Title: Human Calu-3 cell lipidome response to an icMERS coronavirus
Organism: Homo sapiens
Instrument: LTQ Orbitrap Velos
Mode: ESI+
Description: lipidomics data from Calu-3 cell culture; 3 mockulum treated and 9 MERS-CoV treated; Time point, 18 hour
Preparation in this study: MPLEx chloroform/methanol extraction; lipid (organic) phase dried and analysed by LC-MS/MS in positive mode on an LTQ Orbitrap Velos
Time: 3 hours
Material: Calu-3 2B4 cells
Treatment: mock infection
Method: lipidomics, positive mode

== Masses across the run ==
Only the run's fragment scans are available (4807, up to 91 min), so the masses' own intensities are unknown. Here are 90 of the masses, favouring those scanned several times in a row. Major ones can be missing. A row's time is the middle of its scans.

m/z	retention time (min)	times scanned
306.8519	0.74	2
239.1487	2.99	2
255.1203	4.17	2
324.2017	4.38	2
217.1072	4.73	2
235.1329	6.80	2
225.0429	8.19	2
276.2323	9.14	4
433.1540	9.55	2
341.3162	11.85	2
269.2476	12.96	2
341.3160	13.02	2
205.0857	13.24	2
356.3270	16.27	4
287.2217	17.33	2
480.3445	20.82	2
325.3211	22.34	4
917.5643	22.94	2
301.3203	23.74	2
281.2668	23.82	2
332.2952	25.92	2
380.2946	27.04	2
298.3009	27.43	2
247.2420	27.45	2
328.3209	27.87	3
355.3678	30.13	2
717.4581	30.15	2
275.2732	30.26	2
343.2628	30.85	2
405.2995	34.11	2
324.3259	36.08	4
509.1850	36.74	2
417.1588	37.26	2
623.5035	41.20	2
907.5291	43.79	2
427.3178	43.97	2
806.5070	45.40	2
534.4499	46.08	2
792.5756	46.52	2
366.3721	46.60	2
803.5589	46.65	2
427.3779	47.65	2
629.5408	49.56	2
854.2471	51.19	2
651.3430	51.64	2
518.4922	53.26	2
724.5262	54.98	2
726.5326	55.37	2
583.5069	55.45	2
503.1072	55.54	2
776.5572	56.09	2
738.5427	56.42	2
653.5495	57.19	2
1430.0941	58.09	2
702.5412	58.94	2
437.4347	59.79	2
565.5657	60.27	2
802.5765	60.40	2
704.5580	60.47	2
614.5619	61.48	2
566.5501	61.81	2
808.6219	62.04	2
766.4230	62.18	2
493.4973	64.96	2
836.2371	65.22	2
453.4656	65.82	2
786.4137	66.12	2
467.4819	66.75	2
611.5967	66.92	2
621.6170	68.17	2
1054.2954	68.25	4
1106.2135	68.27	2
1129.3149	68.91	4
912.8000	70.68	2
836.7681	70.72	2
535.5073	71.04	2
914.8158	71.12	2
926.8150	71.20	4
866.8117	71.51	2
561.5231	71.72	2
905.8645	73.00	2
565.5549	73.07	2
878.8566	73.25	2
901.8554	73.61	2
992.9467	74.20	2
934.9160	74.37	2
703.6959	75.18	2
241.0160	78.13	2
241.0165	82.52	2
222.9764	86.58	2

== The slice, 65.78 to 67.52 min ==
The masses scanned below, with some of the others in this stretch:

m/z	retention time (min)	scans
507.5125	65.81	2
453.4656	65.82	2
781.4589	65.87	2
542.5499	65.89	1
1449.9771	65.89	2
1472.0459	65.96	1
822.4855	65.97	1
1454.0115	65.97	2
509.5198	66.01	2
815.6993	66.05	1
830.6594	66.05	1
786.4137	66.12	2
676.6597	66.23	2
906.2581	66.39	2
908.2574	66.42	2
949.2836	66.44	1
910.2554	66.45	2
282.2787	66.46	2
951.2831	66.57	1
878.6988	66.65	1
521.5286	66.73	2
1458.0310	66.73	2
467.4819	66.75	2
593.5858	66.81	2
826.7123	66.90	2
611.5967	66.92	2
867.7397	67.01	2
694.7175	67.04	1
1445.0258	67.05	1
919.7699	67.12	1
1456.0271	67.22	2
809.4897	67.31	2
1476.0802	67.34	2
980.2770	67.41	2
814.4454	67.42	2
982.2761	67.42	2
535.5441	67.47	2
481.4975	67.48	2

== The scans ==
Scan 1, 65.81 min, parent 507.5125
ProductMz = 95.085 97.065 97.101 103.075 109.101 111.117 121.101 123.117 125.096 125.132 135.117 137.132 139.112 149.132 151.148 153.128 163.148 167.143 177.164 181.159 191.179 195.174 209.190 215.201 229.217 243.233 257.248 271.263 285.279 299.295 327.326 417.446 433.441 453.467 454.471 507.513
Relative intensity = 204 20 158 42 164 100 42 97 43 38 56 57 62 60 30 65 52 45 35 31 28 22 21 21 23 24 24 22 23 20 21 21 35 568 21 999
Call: Ion formula probably C34H67O2+. Confidence 0.52.
Annotated peaks:
- 507.513 C34H67O2+ (precursor)
- 453.467 C30H61O2+ (C4H6 lost)
- 433.441 C30H57O+ (C4H10O lost)
- 285.279 C18H37O2+
- 257.248 C16H33O2+
- 243.233 C15H31O2+
- 229.217 C14H29O2+
- 191.179 C14H23+
- 181.159 C12H21O+
- 177.164 C13H21+
- 167.143 C11H19O+
- 163.148 C12H19+
- 153.128 C10H17O+
- 151.148 C11H19+
- 149.132 C11H17+
- 139.112 C9H15O+
- 137.132 C10H17+
- 135.117 C10H15+
- 125.132 C9H17+
- 125.096 C8H13O+
- 123.117 C9H15+
- 121.101 C9H13+
- 111.117 C8H15+
- 109.101 C8H13+
- 103.075 C5H11O2+
- 97.101 C7H13+
- 95.085 C7H11+

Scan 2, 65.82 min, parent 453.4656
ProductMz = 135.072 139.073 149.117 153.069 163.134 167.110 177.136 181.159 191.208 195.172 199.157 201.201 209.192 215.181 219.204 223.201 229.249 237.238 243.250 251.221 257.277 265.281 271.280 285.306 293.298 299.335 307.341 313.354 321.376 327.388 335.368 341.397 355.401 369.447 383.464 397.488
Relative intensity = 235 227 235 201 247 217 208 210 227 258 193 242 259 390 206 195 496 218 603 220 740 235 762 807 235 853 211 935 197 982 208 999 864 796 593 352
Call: Ion formula probably C30H61O2+. A better scan would help confirm this. Much of the strong signal is not assigned to this ion.

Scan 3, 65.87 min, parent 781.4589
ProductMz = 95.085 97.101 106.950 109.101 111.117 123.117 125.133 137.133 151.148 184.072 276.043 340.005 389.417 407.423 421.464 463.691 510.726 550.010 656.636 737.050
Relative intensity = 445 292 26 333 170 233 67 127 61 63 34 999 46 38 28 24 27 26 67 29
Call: Low-mass fragments fit 151.148 C11H19+, 137.133 C10H17+, 125.133 C9H17+, 123.117 C9H15+, 111.117 C8H15+, 109.101 C8H13+, 97.101 C7H13+, 95.085 C7H11+. No confident formula. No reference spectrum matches.

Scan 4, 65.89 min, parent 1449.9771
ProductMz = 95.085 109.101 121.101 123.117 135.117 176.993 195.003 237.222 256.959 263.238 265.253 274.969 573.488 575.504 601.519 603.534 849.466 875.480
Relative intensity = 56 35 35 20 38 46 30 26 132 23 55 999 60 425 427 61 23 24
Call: Ion formula probably C79H144NaO17P2+. Confidence 0.64.
Annotated peaks:
- 274.969 C3H10NaO9P2+
- 265.253 C18H33O+
- 256.959 C3H8NaO8P2+
- 176.993 C3H7NaO5P+
- 95.085 C7H11+

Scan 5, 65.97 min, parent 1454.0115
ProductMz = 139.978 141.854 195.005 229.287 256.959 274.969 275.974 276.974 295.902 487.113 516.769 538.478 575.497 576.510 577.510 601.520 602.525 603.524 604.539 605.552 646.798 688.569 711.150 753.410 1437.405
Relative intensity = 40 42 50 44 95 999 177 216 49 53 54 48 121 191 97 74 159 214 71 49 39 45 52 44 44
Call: Ion formula probably C81H147O17P2+. This ion alone may not settle the call.

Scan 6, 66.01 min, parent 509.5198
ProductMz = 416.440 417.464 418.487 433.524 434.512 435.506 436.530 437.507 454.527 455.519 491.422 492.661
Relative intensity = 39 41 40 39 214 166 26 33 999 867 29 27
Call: Likely inorganic or metal-containing ion. A better scan would help confirm this. Confidence 0.78.

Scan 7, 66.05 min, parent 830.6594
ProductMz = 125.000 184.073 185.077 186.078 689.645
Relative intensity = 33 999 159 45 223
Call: Ion formula C47H93NO8P+; adduct and structure open. Confidence 0.97.
Annotated peaks:
- 689.645 C45H85O4+
- 184.073 C5H15NO4P+

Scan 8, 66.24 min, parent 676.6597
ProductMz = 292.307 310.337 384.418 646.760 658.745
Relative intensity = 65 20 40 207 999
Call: Ion formula C44H86NO3+; adduct and structure open. A better scan would help confirm this. Much of the strong signal is not assigned to this ion.

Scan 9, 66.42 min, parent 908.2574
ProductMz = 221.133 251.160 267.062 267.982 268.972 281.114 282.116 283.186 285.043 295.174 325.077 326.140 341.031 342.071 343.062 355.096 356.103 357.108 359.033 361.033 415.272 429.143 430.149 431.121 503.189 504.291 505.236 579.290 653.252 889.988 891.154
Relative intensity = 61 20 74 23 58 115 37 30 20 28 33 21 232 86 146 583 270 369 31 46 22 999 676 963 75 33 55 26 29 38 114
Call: Likely siloxane background ion. A better scan would help confirm this. Confidence 0.93.

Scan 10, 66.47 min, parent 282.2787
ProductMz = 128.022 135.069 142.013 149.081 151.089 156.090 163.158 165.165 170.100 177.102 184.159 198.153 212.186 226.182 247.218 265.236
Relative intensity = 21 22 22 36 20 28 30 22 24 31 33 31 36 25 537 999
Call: Ion formula C18H36NO+; adduct and structure open. A better scan would help confirm this. Much of the strong signal is not assigned to this ion.

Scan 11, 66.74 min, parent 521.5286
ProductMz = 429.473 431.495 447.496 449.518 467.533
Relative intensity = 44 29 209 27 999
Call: Likely inorganic or metal-containing ion. A better scan would help confirm this. Confidence 0.78.

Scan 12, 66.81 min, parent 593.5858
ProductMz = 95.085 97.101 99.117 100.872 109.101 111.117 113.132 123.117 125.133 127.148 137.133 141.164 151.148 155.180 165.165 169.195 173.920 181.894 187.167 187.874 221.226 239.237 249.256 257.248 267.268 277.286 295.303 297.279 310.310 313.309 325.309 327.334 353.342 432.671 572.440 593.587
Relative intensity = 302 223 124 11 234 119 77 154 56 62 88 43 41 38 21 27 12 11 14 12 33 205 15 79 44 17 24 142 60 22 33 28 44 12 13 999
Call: Ion formula probably C39H77O3+. A better scan would help confirm this. Confidence 0.69.
Annotated peaks:
- 593.587 C39H77O3+ (precursor)
- 353.342 C23H45O2+
- 313.309 C20H41O2+
- 297.279 C19H37O2+
- 267.268 C18H35O+
- 257.248 C16H33O2+
- 239.237 C16H31O+
- 221.226 C16H29+
- 169.195 C12H25+
- 165.165 C12H21+
- 155.180 C11H23+
- 151.148 C11H19+
- 141.164 C10H21+
- 137.133 C10H17+
- 127.148 C9H19+
- 125.133 C9H17+
- 123.117 C9H15+
- 113.132 C8H17+
- 111.117 C8H15+
- 109.101 C8H13+
- 99.117 C7H15+
- 97.101 C7H13+
- 95.085 C7H11+

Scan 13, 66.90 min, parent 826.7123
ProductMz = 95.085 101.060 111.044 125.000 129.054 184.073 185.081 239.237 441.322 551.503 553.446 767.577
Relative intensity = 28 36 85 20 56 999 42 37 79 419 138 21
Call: Low-mass fragments fit 129.054 C6H9O3+, 111.044 C6H7O2+. No confident formula. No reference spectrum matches.

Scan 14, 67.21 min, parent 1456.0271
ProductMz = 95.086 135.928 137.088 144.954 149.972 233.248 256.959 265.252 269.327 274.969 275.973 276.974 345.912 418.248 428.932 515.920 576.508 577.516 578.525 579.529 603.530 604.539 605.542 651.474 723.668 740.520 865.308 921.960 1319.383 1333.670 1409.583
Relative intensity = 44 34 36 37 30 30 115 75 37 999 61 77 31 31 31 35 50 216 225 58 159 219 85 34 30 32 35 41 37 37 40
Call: Ion formula probably C81H149O17P2+. This ion alone may not settle the call.

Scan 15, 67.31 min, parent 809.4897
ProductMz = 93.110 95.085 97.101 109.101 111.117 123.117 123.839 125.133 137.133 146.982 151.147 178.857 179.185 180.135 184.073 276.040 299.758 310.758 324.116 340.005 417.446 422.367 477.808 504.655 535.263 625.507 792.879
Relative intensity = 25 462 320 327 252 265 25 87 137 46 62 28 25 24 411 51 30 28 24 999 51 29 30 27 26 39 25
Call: Low-mass fragments fit 137.133 C10H17+, 125.133 C9H17+, 123.117 C9H15+, 111.117 C8H15+, 109.101 C8H13+, 97.101 C7H13+, 95.085 C7H11+. No confident formula. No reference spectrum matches.

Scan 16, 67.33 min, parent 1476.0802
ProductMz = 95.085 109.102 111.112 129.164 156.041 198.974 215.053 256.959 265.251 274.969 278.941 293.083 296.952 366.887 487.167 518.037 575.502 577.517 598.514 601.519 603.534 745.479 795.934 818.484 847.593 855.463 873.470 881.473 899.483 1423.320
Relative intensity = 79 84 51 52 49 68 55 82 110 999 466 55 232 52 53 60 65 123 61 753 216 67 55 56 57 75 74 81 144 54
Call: Low-mass fragments fit 129.164 C9H21+, 95.085 C7H11+. No confident formula. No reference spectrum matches.

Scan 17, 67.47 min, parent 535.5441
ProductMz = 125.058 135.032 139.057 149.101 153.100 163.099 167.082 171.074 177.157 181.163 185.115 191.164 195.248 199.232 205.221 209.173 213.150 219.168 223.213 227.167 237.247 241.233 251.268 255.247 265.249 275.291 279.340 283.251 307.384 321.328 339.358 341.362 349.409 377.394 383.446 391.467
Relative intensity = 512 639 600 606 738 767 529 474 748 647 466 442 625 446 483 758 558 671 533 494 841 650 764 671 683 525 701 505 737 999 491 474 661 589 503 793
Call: Likely inorganic or metal-containing ion. A better scan would help confirm this. Confidence 0.78.

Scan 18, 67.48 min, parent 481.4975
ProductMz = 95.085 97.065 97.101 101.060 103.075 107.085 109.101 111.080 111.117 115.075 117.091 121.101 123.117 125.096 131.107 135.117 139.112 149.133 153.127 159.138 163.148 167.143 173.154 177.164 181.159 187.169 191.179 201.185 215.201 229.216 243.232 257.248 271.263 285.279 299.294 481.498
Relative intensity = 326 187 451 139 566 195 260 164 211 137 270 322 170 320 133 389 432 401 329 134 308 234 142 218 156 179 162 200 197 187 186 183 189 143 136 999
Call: Ion formula probably C32H65O2+. Confidence 0.81.
Annotated peaks:
- 481.498 C32H65O2+ (precursor)
- 299.294 C19H39O2+
- 285.279 C18H37O2+
- 271.263 C17H35O2+
- 257.248 C16H33O2+
- 243.232 C15H31O2+
- 229.216 C14H29O2+
- 215.201 C13H27O2+
- 201.185 C12H25O2+
- 191.179 C14H23+
- 187.169 C11H23O2+
- 181.159 C12H21O+
- 177.164 C13H21+
- 173.154 C10H21O2+
- 167.143 C11H19O+
- 163.148 C12H19+
- 159.138 C9H19O2+
- 153.127 C10H17O+
- 149.133 C11H17+
- 139.112 C9H15O+
- 135.117 C10H15+
- 131.107 C7H15O2+
- 125.096 C8H13O+
- 123.117 C9H15+
- 121.101 C9H13+
- 117.091 C6H13O2+
- 115.075 C6H11O2+
- 111.117 C8H15+
- 111.080 C7H11O+
- 109.101 C8H13+
- 107.085 C8H11+
- 103.075 C5H11O2+
- 101.060 C5H9O2+
- 97.101 C7H13+
- 97.065 C6H9O+
- 95.085 C7H11+

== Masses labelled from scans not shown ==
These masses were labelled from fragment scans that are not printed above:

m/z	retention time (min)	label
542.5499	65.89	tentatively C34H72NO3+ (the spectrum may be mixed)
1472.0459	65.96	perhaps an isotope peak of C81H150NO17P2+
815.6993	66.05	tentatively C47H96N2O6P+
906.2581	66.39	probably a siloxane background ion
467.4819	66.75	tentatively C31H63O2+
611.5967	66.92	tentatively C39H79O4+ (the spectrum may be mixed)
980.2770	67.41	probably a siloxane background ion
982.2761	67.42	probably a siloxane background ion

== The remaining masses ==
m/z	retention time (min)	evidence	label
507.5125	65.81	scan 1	tentatively C34H67O2+
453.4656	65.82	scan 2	tentatively C30H61O2+ (the spectrum may be mixed)
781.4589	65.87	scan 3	not assigned
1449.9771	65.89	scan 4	tentatively C79H144NaO17P2+
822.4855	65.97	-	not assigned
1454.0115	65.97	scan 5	tentatively C81H147O17P2+
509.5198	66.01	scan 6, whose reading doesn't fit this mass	not assigned
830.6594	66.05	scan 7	C47H93NO8P+
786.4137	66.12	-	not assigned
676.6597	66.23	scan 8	probably C44H86NO3+ (the spectrum may be mixed)
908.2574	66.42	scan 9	probably a siloxane background ion
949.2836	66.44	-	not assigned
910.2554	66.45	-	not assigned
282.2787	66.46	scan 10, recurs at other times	probably C18H36NO+ (the spectrum may be mixed) (perhaps background, or a peak's tail)
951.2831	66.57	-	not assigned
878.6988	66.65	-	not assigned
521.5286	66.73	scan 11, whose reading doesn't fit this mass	not assigned
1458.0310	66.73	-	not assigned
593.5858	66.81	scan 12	tentatively C39H77O3+
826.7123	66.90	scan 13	not assigned
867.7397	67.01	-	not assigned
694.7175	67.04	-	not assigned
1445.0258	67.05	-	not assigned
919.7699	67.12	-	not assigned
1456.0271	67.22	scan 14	tentatively C81H149O17P2+
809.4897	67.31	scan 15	not assigned
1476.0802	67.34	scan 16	not assigned
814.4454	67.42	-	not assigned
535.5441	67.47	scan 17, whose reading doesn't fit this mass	not assigned
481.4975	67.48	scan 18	tentatively C32H65O2+